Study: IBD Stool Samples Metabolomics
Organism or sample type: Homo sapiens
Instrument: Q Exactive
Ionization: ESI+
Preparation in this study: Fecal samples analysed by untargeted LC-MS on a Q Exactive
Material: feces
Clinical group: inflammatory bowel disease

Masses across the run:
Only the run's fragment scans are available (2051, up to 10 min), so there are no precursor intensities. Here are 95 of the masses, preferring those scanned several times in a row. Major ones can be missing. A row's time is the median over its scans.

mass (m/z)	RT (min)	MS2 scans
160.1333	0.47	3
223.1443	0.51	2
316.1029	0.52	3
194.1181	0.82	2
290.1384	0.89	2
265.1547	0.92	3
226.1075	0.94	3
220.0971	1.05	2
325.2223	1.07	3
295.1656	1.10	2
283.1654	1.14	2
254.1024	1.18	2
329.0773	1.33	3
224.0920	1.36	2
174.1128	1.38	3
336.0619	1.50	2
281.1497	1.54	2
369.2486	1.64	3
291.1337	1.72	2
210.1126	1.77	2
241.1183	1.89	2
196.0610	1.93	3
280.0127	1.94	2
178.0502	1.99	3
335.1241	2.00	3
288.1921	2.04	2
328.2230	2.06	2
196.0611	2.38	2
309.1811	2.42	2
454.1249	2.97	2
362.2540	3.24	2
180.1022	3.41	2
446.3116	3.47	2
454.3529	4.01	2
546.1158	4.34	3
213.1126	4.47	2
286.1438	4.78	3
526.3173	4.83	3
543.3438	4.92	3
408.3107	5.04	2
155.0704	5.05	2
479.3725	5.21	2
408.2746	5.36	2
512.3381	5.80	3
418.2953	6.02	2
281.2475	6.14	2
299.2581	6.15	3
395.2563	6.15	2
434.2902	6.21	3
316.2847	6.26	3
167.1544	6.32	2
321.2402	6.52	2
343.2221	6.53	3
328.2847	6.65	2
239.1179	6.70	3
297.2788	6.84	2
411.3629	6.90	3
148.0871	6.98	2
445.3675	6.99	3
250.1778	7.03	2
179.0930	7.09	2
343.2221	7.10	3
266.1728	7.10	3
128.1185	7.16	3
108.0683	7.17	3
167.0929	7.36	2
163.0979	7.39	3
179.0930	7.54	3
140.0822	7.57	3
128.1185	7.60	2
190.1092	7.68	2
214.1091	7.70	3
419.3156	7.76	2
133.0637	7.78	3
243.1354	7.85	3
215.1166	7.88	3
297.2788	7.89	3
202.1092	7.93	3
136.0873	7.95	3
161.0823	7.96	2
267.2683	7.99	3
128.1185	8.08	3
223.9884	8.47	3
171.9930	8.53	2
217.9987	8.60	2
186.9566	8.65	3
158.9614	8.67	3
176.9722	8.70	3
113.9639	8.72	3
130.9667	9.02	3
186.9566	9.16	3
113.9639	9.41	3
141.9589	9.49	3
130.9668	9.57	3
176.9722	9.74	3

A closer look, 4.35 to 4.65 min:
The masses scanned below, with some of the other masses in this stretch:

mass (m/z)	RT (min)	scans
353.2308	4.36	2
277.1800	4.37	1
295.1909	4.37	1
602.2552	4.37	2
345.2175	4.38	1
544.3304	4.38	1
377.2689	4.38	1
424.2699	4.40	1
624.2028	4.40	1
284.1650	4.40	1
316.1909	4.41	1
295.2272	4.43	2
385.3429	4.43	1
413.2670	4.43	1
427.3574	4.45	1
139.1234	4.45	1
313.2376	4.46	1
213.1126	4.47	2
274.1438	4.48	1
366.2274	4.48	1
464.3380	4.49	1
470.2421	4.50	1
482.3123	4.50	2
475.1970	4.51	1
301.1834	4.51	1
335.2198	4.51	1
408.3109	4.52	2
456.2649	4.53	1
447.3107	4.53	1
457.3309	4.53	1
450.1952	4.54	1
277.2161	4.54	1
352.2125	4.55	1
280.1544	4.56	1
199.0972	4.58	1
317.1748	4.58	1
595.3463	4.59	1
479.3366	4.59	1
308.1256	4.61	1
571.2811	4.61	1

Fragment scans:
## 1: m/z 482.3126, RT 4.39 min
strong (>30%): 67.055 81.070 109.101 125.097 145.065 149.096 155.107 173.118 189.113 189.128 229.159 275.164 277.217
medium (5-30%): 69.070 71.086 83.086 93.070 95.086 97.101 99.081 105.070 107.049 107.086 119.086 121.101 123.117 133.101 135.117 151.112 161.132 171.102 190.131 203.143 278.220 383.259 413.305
Ranked ion formulas (unconfirmed): C26H44NO7+, score 0.44. Small ions: 173.118 C9H17O3+, 171.102 C9H15O3+, 161.132 C12H17+, 155.107 C9H15O2+, 151.112 C10H15O+, 149.096 C10H13O+, 135.117 C10H15+, 133.101 C10H13+, 125.097 C8H13O+, 123.117 C9H15+, 121.101 C9H13+, 119.086 C9H11+, 109.101 C8H13+, 107.086 C8H11+, 107.049 C7H7O+, 105.070 C8H9+, 99.081 C6H11O+, 97.101 C7H13+, 95.086 C7H11+, 93.070 C7H9+, 83.086 C6H11+, 81.070 C6H9+, 71.086 C5H11+, 69.070 C5H9+, 67.055 C5H7+.

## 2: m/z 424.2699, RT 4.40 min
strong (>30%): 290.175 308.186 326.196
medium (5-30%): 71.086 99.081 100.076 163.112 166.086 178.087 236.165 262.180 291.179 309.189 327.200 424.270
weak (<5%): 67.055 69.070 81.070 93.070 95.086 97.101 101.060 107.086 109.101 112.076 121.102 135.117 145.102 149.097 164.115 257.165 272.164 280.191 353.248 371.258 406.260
Tentative composition C23H38NO6+.
Peak formulas, by exact mass: 71.086: C5H11+; 81.070: C6H9+; 99.081: C6H11O+; 100.076: C5H10NO+; 163.112: C11H15O+; 166.086: C9H12NO2+; 178.087: C10H12NO2+; 236.165: C14H22NO2+ loss of C9H16O4; 262.180: C16H24NO2+ loss of C7H14O4; 280.191: C16H26NO3+ loss of C7H12O3; 290.175: C17H24NO3+ loss of C6H14O3; 308.186: C17H26NO4+ loss of C6H12O2; 326.196: C17H28NO5+ loss of C6H10O; 406.260: C23H36NO5+ loss of H2O; 424.270: C23H38NO6+ (precursor)

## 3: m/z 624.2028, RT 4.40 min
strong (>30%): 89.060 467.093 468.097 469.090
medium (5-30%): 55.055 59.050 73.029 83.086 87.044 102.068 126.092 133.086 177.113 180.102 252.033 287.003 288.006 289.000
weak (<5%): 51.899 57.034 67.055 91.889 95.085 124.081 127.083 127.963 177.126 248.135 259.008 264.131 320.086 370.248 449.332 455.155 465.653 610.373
Small ions: 133.086 C6H13O3+, 126.092 C7H12NO+, 89.060 C4H9O2+, 87.044 C4H7O2+, 83.086 C6H11+, 73.029 C3H5O2+, 59.050 C3H7O+, 55.055 C4H7+. Often a marker: 133.086 (polyethylene glycol unit), 89.060 (polyethylene glycol unit); isomers are possible.

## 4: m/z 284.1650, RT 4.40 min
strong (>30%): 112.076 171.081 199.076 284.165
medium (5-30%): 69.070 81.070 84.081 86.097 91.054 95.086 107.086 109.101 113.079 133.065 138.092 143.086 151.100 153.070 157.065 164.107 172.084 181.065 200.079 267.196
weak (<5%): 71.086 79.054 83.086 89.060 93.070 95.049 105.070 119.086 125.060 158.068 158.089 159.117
C18H22NO2+; most likely C18H21NO2 as [M+H]+. No structure assigned.
Peak formulas, by exact mass: 69.070: C5H9+; 71.086: C5H11+; 79.054: C6H7+; 81.070: C6H9+; 83.086: C6H11+; 84.081: C5H10N+; 86.097: C5H12N+ loss of C13H10O2; 91.054: C7H7+ loss of C11H15NO2; 93.070: C7H9+ loss of C11H13NO2; 95.049: C6H7O+ loss of C12H15NO; 95.086: C7H11+ loss of C11H11NO2; 105.070: C8H9+ loss of C10H13NO2; 107.086: C8H11+ loss of C10H11NO2; 109.101: C8H13+ loss of C10H9NO2; 112.076: C6H10NO+ loss of C12H12O; 119.086: C9H11+ loss of C9H11NO2; 125.060: C7H9O2+ loss of C11H13N; 133.065: C9H9O+ loss of C9H13NO; 138.092: C8H12NO+ loss of C10H10O; 143.086: C11H11+ loss of C7H11NO2; 151.100: C9H13NO+•; 153.070: C12H9+ loss of C6H13NO2; 157.065: C11H9O+ loss of C7H13NO; 159.117: C12H15+ loss of C6H7NO2; 164.107: C10H14NO+ loss of C8H8O; 171.081: C12H11O+ loss of C6H11NO; 181.065: C13H9O+ loss of C5H13NO; 199.076: C13H11O2+ loss of C5H11N; 284.165: C18H22NO2+ (precursor)
Possible structures for C18H21NO2 [M+H]+ (probability): O=C(C=CC=CC=Cc1ccc(O)cc1)N1CCCCC1 (in silico): 0.14; other: 0.86

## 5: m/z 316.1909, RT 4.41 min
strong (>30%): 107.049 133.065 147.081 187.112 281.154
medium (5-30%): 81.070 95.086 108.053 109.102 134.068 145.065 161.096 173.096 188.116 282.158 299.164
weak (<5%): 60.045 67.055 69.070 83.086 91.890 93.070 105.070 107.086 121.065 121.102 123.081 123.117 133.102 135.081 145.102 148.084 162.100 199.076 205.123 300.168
C19H26NO3+; most likely C19H22O3 as [M+NH4]+. No structure assigned.
Peak formulas, by exact mass: 81.070: C6H9+; 95.086: C7H11+; 107.049: C7H7O+; 109.102: C8H13+; 133.065: C9H9O+ loss of C10H17NO2; 145.065: C10H9O+ loss of C9H17NO2; 147.081: C10H11O+ loss of C9H15NO2; 161.096: C11H13O+ loss of C8H13NO2; 173.096: C12H13O+ loss of C7H13NO2; 187.112: C13H15O+ loss of C6H11NO2; 281.154: C19H21O2+ loss of H2O + NH3; 299.164: C19H23O3+ loss of NH3
Possible structures for C19H22O3 [M+NH4]+ (probability): 1,7-bis(3-hydroxyphenyl)heptan-3-one, O=C(CCCCc1cccc(O)c1)CCc1cccc(O)c1: 0.26; 1,7-bis(3-hydroxyphenyl)heptan-4-one, O=C(CCCc1cccc(O)c1)CCCc1cccc(O)c1: 0.04; other: 0.70

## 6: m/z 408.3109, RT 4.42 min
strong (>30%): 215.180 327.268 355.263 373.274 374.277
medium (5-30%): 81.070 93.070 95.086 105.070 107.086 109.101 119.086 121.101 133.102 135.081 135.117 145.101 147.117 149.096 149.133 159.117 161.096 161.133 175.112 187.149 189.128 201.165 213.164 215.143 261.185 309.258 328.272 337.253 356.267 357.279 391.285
Tentatively 12-Ketolithocholic acid, CC(CCC(=O)O)C1CCC2C3CCC4CC(O)CCC4(C)C3CC(=O)C12C (C24H38O4, [M+NH4]+).
Peak formulas, by exact mass: 81.070: C6H9+; 93.070: C7H9+; 95.086: C7H11+; 105.070: C8H9+; 107.086: C8H11+; 109.101: C8H13+; 119.086: C9H11+; 121.101: C9H13+; 133.102: C10H13+; 135.081: C9H11O+; 135.117: C10H15+; 145.101: C11H13+; 147.117: C11H15+; 149.096: C10H13O+; 149.133: C11H17+; 159.117: C12H15+; 161.096: C11H13O+; 161.133: C12H17+; 175.112: C12H15O+; 187.149: C14H19+; 189.128: C13H17O+; 201.165: C15H21+; 213.164: C16H21+; 215.143: C15H19O+; 215.180: C16H23+ loss of C8H19NO4; 261.185: C17H25O2+ loss of C7H17NO2; 309.258: C23H33+; 327.268: C23H35O+; 337.253: C24H33O+; 355.263: C24H35O2+ loss of 2 H2O + NH3; 373.274: C24H37O3+ loss of H2O + NH3; 391.285: C24H39O4+ loss of NH3
Possible structures for C24H38O4 [M+NH4]+ (probability): 12-Ketolithocholic acid, CC(CCC(=O)O)C1CCC2C3CCC4CC(O)CCC4(C)C3CC(=O)C12C: 0.55; 7beta-Hydroxy-12-oxo-5beta-cholan-24-oic Acid, CC(CCC(=O)O)C1CCC2C3C(O)CC4CCCCC4(C)C3CC(=O)C12C: 0.07; 3a,7k-chenodeoxy-cholic-acid, CC(CCC(=O)O)C1CCC2C3C(=O)CC4CC(O)CCC4(C)C3CCC12C: 0.06; other: 0.32

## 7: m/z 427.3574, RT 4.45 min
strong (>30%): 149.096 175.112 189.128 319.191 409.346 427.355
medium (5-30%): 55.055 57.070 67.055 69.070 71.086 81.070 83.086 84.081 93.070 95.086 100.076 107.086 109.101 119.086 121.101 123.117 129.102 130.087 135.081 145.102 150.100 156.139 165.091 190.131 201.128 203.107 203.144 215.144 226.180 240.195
Mass differences fit H2O to 409.346. Small ions: 156.139 C9H18NO+, 149.096 C10H13O+, 145.102 C11H13+, 135.081 C9H11O+, 130.087 C6H12NO2+, 129.102 C6H13N2O+, 123.117 C9H15+, 121.101 C9H13+, 119.086 C9H11+, 109.101 C8H13+, 107.086 C8H11+, 100.076 C5H10NO+, 95.086 C7H11+, 93.070 C7H9+, 84.081 C5H10N+, 83.086 C6H11+, 81.070 C6H9+, 71.086 C5H11+, 69.070 C5H9+, 67.055 C5H7+, 57.070 C4H9+, 55.055 C4H7+. Often a marker: 84.081 (lysine or pipecolate immonium); isomers are possible.

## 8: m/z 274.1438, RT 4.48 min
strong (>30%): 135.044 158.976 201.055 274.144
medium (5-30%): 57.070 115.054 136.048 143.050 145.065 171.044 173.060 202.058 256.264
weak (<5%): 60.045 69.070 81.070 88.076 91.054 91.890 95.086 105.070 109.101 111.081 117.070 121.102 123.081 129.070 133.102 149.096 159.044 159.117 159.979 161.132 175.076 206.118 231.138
Composition C16H20NO3+; not identified further. Class: Benzodioxoles.
Peak formulas, by exact mass: 57.070: C4H9+; 115.054: C9H7+ loss of C7H13NO3; 129.070: C10H9+ loss of C6H11NO3; 135.044: C8H7O2+ loss of C8H13NO; 143.050: C10H7O+ loss of C6H13NO2; 145.065: C10H9O+ loss of C6H11NO2; 171.044: C11H7O2+ loss of C5H13NO; 173.060: C11H9O2+ loss of C5H11NO; 201.055: C12H9O3+ loss of C4H11N; 274.144: C16H20NO3+ (precursor)

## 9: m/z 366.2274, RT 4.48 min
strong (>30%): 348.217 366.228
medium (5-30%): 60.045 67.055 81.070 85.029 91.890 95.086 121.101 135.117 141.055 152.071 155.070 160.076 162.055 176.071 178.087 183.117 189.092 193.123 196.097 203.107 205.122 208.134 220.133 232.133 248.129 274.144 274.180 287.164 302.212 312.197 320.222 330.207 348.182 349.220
C20H32NO5+; most likely C20H31NO5 as [M+H]+. No structure assigned.
Peak formulas, by exact mass: 60.045: C2H6NO+; 67.055: C5H7+; 81.070: C6H9+; 85.029: C4H5O2+; 95.086: C7H11+; 121.101: C9H13+; 135.117: C10H15+; 141.055: C7H9O3+; 152.071: C8H10NO2+; 155.070: C8H11O3+; 160.076: C10H10NO+; 162.055: C9H8NO2+; 176.071: C10H10NO2+ loss of C10H22O3; 178.087: C10H12NO2+ loss of C10H20O3; 183.117: C14H15+; 189.092: C12H13O2+ loss of C8H19NO3; 193.123: C12H17O2+ loss of C8H15NO3; 196.097: C10H14NO3+ loss of C10H18O2; 203.107: C13H15O2+ loss of C7H17NO3; 205.122: C13H17O2+ loss of C7H15NO3; 208.134: C12H18NO2+ loss of C8H14O3; 220.133: C13H18NO2+ loss of C7H14O3; 232.133: C14H18NO2+ loss of C6H14O3; 248.129: C14H18NO3+ loss of C6H14O2; 274.180: C17H24NO2+ loss of C3H8O3; 287.164: C18H23O3+; 302.212: C19H28NO2+ loss of CH2O2 + H2O; 312.197: C20H26NO2+ loss of 3 H2O; 320.222: C19H30NO3+ loss of CH2O2; 330.207: C20H28NO3+ loss of 2 H2O; 348.217: C20H30NO4+ loss of H2O; 366.228: C20H32NO5+ (precursor)
Possible structures for C20H31NO5 [M+H]+ (probability): CCCCCC(O)C=CC1=C(CC=CCC(=O)O)C(C)N(CCO)C1=O (in silico): 0.09; CCC=CCC(O)C=CC1C(=NO)CC(O)C1CC=CCCCC(=O)O: 0.04; other: 0.87

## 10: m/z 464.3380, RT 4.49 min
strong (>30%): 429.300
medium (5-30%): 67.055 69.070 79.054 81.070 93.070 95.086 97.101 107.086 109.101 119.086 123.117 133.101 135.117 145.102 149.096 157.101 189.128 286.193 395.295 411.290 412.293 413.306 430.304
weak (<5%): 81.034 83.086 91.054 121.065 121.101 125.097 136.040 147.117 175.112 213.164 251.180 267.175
Tentative composition C27H46NO5+.
Peak formulas, by exact mass: 67.055: C5H7+; 69.070: C5H9+; 79.054: C6H7+; 81.034: C5H5O+; 81.070: C6H9+; 83.086: C6H11+; 91.054: C7H7+; 93.070: C7H9+; 95.086: C7H11+; 97.101: C7H13+; 107.086: C8H11+; 109.101: C8H13+; 119.086: C9H11+; 121.065: C8H9O+; 121.101: C9H13+; 123.117: C9H15+; 125.097: C8H13O+; 133.101: C10H13+; 135.117: C10H15+; 136.040: C7H6NO2+; 145.102: C11H13+; 147.117: C11H15+; 149.096: C10H13O+; 157.101: C12H13+; 175.112: C12H15O+; 189.128: C13H17O+; 213.164: C16H21+; 251.180: C19H23+; 286.193: C19H26O2+•; 411.290: C27H39O3+ loss of 2 H2O + NH3; 429.300: C27H41O4+ loss of H2O + NH3

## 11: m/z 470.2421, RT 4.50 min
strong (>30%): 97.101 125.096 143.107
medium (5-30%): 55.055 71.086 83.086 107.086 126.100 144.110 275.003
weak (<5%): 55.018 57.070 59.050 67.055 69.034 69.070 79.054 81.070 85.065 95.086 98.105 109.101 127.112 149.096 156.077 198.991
C20H40NO9S+; most likely C20H36O9S as [M+NH4]+. No structure assigned.
Peak formulas, by exact mass: 55.055: C4H7+; 57.070: C4H9+; 69.034: C4H5O+; 69.070: C5H9+; 71.086: C5H11+; 83.086: C6H11+; 97.101: C7H13+; 107.086: C8H11+; 125.096: C8H13O+; 143.107: C8H15O2+

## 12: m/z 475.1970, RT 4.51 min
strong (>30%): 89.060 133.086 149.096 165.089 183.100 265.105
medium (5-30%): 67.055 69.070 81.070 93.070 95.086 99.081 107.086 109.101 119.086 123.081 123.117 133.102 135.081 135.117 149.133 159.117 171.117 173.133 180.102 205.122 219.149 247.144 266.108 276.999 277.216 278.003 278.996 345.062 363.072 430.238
Comes out with scan 11, and the two masses fit one molecule, C20H36O9S, as [M+NH4]+ there and [M+Na]+ here. That would make the ion C20H36NaO9S+.
Peak formulas, by exact mass: 67.055: C5H7+; 69.070: C5H9+; 81.070: C6H9+; 89.060: C4H9O2+; 93.070: C7H9+; 95.086: C7H11+; 99.081: C6H11O+; 107.086: C8H11+; 109.101: C8H13+; 119.086: C9H11+; 123.081: C8H11O+; 123.117: C9H15+; 133.086: C6H13O3+; 133.102: C10H13+; 135.081: C9H11O+; 135.117: C10H15+; 149.096: C10H13O+; 149.133: C11H17+; 159.117: C12H15+; 165.089: C8H14NaO2+; 171.117: C13H15+; 173.133: C13H17+; 183.100: C8H16NaO3+; 205.122: C13H17O2+; 265.105: C12H18NaO5+; 276.999: C7H10NaO8S+ loss of C13H26O; 277.216: C18H29O2+; 345.062: C12H18NaO8S+ loss of C8H18O; 363.072: C12H20NaO9S+ loss of C8H16

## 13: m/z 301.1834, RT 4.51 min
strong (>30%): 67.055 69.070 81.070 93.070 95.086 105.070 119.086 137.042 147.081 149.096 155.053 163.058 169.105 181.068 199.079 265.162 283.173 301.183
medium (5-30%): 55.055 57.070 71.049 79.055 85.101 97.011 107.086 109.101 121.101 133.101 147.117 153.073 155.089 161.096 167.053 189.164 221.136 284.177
Formula only (level 4): ion C16H29O3S+; adduct uncertain.
Peak formulas, by exact mass: 55.055: C4H7+; 57.070: C4H9+; 67.055: C5H7+; 69.070: C5H9+; 71.049: C4H7O+; 79.055: C6H7+; 81.070: C6H9+; 85.101: C6H13+; 93.070: C7H9+; 95.086: C7H11+; 97.011: C5H5S+; 105.070: C8H9+; 107.086: C8H11+ loss of C8H18O3S; 109.101: C8H13+ loss of C8H16O3S; 119.086: C9H11+; 121.101: C9H13+ loss of C7H16O3S; 133.101: C10H13+; 137.042: C8H9S+; 147.081: C10H11O+; 147.117: C11H15+; 149.096: C10H13O+; 153.073: C9H13S+ loss of C7H16O3; 155.053: C8H11OS+ loss of C8H18O2; 155.089: C9H15S+ loss of C7H14O3; 161.096: C11H13O+; 163.058: C10H11S+; 169.105: C10H17S+ loss of C6H12O3; 189.164: C14H21+; 199.079: C10H15O2S+ loss of C6H14O; 265.162: C16H25OS+ loss of 2 H2O; 283.173: C16H27O2S+ loss of H2O; 301.183: C16H29O3S+ (precursor)

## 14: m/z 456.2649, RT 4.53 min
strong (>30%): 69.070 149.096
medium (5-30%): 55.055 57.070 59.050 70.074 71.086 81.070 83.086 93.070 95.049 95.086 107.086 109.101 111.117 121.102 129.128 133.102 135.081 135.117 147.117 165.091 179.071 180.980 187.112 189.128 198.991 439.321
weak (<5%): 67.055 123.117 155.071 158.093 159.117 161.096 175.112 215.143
Ranked ion formulas (unconfirmed): C29H34N3O2+, score 0.46. Small ions: 149.096 C10H13O+, 147.117 C11H15+, 135.117 C10H15+, 135.081 C9H11O+, 133.102 C10H13+, 129.128 C8H17O+, 121.102 C9H13+, 111.117 C8H15+, 109.101 C8H13+, 107.086 C8H11+, 95.086 C7H11+, 95.049 C6H7O+, 93.070 C7H9+, 83.086 C6H11+, 81.070 C6H9+, 71.086 C5H11+, 69.070 C5H9+, 59.050 C3H7O+, 57.070 C4H9+, 55.055 C4H7+.

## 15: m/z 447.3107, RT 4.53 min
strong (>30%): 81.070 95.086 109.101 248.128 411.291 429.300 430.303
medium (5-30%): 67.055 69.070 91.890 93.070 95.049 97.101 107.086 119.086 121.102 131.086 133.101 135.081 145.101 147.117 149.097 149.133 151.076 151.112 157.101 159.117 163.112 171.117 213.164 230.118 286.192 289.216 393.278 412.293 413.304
Composition C27H43O5+; not identified further.
Peak formulas, by exact mass: 67.055: C5H7+; 69.070: C5H9+; 81.070: C6H9+; 93.070: C7H9+; 95.049: C6H7O+; 95.086: C7H11+; 97.101: C7H13+; 107.086: C8H11+; 109.101: C8H13+; 119.086: C9H11+; 121.102: C9H13+; 131.086: C10H11+; 133.101: C10H13+; 135.081: C9H11O+; 145.101: C11H13+; 147.117: C11H15+; 149.097: C10H13O+; 149.133: C11H17+; 151.076: C9H11O2+; 151.112: C10H15O+; 157.101: C12H13+; 159.117: C12H15+; 163.112: C11H15O+; 171.117: C13H15+; 213.164: C16H21+; 286.192: C19H26O2+•; 289.216: C19H29O2+ loss of C8H14O3; 393.278: C27H37O2+ loss of 3 H2O; 411.291: C27H39O3+ loss of 2 H2O; 429.300: C27H41O4+ loss of H2O
Possible structures for C27H44O6 [M+H-H2O]+ (probability): Ecdysone, CC(C(O)CCC(C)(C)O)C1CCC2(O)C3=CC(=O)C4CC(O)C(O)CC4(C)C3CCC12C: 0.14; other: 0.86

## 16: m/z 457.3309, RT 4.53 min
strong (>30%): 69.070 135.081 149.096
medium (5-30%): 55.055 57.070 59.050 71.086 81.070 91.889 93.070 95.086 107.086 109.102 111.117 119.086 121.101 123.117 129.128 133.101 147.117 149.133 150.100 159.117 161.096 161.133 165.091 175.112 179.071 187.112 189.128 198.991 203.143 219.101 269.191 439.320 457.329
Composition C29H45O4+; not identified further.
Peak formulas, by exact mass: 55.055: C4H7+; 57.070: C4H9+; 59.050: C3H7O+; 69.070: C5H9+; 71.086: C5H11+; 81.070: C6H9+; 93.070: C7H9+; 95.086: C7H11+; 107.086: C8H11+; 109.102: C8H13+; 111.117: C8H15+; 119.086: C9H11+; 121.101: C9H13+; 123.117: C9H15+; 129.128: C8H17O+; 133.101: C10H13+; 135.081: C9H11O+; 147.117: C11H15+; 149.096: C10H13O+; 149.133: C11H17+; 159.117: C12H15+; 161.096: C11H13O+; 161.133: C12H17+; 165.091: C10H13O2+; 175.112: C12H15O+; 179.071: C10H11O3+; 187.112: C13H15O+; 189.128: C13H17O+; 203.143: C14H19O+; 219.101: C13H15O3+; 269.191: C19H25O+ loss of C10H20O3; 439.320: C29H43O3+ loss of H2O; 457.329: C29H45O4+ (precursor)

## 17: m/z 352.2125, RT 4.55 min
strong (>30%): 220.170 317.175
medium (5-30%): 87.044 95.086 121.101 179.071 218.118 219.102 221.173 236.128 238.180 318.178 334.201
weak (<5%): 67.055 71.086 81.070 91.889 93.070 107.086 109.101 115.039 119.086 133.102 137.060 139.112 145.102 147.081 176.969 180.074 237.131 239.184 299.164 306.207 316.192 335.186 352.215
Composition C19H30NO5+; not identified further.
Peak formulas, by exact mass: 87.044: C4H7O2+; 93.070: C7H9+; 95.086: C7H11+; 109.101: C8H13+; 115.039: C5H7O3+; 121.101: C9H13+; 179.071: C10H11O3+ loss of C9H19NO2; 218.118: C13H16NO2+ loss of C6H14O3; 219.102: C13H15O3+ loss of C6H15NO2; 220.170: C14H22NO+ loss of C5H8O4; 236.128: C13H18NO3+ loss of C6H12O2; 238.180: C14H24NO2+ loss of C5H6O3; 299.164: C19H23O3+ loss of 2 H2O + NH3; 306.207: C18H28NO3+ loss of CH2O2; 317.175: C19H25O4+ loss of H2O + NH3; 334.201: C19H28NO4+ loss of H2O; 352.215: C19H30NO5+ (precursor)

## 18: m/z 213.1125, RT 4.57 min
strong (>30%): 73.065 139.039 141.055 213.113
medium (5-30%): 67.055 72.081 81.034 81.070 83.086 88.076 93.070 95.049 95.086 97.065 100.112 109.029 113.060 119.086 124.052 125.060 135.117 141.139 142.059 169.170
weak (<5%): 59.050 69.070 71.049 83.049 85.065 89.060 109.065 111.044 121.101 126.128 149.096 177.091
C11H17O4+; most likely C11H16O4 as [M+H]+. No structure assigned.
Peak formulas, by exact mass: 59.050: C3H7O+ loss of C8H10O3; 67.055: C5H7+ loss of C6H10O4; 69.070: C5H9+ loss of C6H8O4; 71.049: C4H7O+ loss of C7H10O3; 73.065: C4H9O+ loss of C7H8O3; 81.034: C5H5O+ loss of C6H12O3; 81.070: C6H9+ loss of C5H8O4; 83.049: C5H7O+ loss of C6H10O3; 83.086: C6H11+ loss of C5H6O4; 85.065: C5H9O+ loss of C6H8O3; 89.060: C4H9O2+ loss of C7H8O2; 93.070: C7H9+ loss of C4H8O4; 95.049: C6H7O+ loss of C5H10O3; 95.086: C7H11+ loss of C4H6O4; 97.065: C6H9O+ loss of C5H8O3; 109.029: C6H5O2+ loss of C5H12O2; 109.065: C7H9O+ loss of C4H8O3; 113.060: C6H9O2+ loss of C5H8O2; 119.086: C9H11+ loss of C2H6O4; 121.101: C9H13+ loss of C2H4O4; 125.060: C7H9O2+ loss of C4H8O2; 135.117: C10H15+ loss of CH2O4; 139.039: C7H7O3+ loss of C4H10O; 141.055: C7H9O3+ loss of C4H8O; 213.113: C11H17O4+ (precursor)

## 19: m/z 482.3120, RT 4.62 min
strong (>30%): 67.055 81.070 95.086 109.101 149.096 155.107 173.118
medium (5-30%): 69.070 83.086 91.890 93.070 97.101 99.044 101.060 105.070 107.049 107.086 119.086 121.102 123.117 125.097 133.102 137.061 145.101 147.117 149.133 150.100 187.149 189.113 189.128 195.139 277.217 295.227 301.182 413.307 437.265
Ranked ion formulas (unconfirmed): C26H44NO7+, score 0.83. Assuming C26H44NO7+: peaks explained: 295.227 C18H31O3+, 277.217 C18H29O2+, 195.139 C12H19O2+, 189.128 C13H17O+, 189.113 C9H17O4+, 187.149 C14H19+, 173.118 C9H17O3+, 155.107 C9H15O2+, 149.133 C11H17+, 149.096 C10H13O+, 147.117 C11H15+, 145.101 C11H13+, 137.061 C8H9O2+, 133.102 C10H13+, 125.097 C8H13O+, 123.117 C9H15+, 121.102 C9H13+, 119.086 C9H11+, 109.101 C8H13+, 107.086 C8H11+, 107.049 C7H7O+, 105.070 C8H9+, 101.060 C5H9O2+, 99.044 C5H7O2+, 97.101 C7H13+, 95.086 C7H11+, 93.070 C7H9+, 83.086 C6H11+, 81.070 C6H9+, 69.070 C5H9+, 67.055 C5H7+.

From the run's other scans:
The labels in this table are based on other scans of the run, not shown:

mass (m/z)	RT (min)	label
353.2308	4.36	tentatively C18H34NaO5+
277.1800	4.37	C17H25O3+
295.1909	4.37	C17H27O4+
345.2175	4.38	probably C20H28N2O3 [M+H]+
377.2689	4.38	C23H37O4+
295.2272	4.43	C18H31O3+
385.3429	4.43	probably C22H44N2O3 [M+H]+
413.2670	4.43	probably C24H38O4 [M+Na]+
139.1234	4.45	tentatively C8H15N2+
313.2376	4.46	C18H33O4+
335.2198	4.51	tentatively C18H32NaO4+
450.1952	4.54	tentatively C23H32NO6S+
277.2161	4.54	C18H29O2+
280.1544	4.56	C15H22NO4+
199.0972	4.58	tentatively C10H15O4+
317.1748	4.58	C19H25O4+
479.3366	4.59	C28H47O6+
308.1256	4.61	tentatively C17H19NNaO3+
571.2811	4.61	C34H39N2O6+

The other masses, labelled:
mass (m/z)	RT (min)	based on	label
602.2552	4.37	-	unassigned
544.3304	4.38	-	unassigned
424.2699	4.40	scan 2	tentatively C23H38NO6+
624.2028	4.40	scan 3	unassigned
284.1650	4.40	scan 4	probably C18H21NO2 [M+H]+
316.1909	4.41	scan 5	probably C19H22O3 [M+NH4]+
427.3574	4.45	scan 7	unassigned
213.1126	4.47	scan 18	probably C11H16O4 [M+H]+
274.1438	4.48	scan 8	C16H20NO3+
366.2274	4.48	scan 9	probably C20H31NO5 [M+H]+
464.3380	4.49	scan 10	tentatively C27H46NO5+
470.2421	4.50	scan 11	probably C20H36O9S [M+NH4]+
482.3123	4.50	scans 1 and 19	unassigned
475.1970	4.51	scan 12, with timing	probably [M+Na]+ of the molecule that gives 470.2421 (C20H36O9S)
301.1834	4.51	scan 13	C16H29O3S+
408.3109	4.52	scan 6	tentatively 12-Ketolithocholic acid, C24H38O4 [M+NH4]+
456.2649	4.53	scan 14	unassigned
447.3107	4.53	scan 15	C27H43O5+
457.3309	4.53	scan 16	C29H45O4+
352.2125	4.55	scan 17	C19H30NO5+
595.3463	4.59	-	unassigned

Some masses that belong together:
- At 4.50 min, 2 masses probably come from one molecule, C20H36O9S: 470.2421 [M+NH4]+ and 475.1970 [M+Na]+.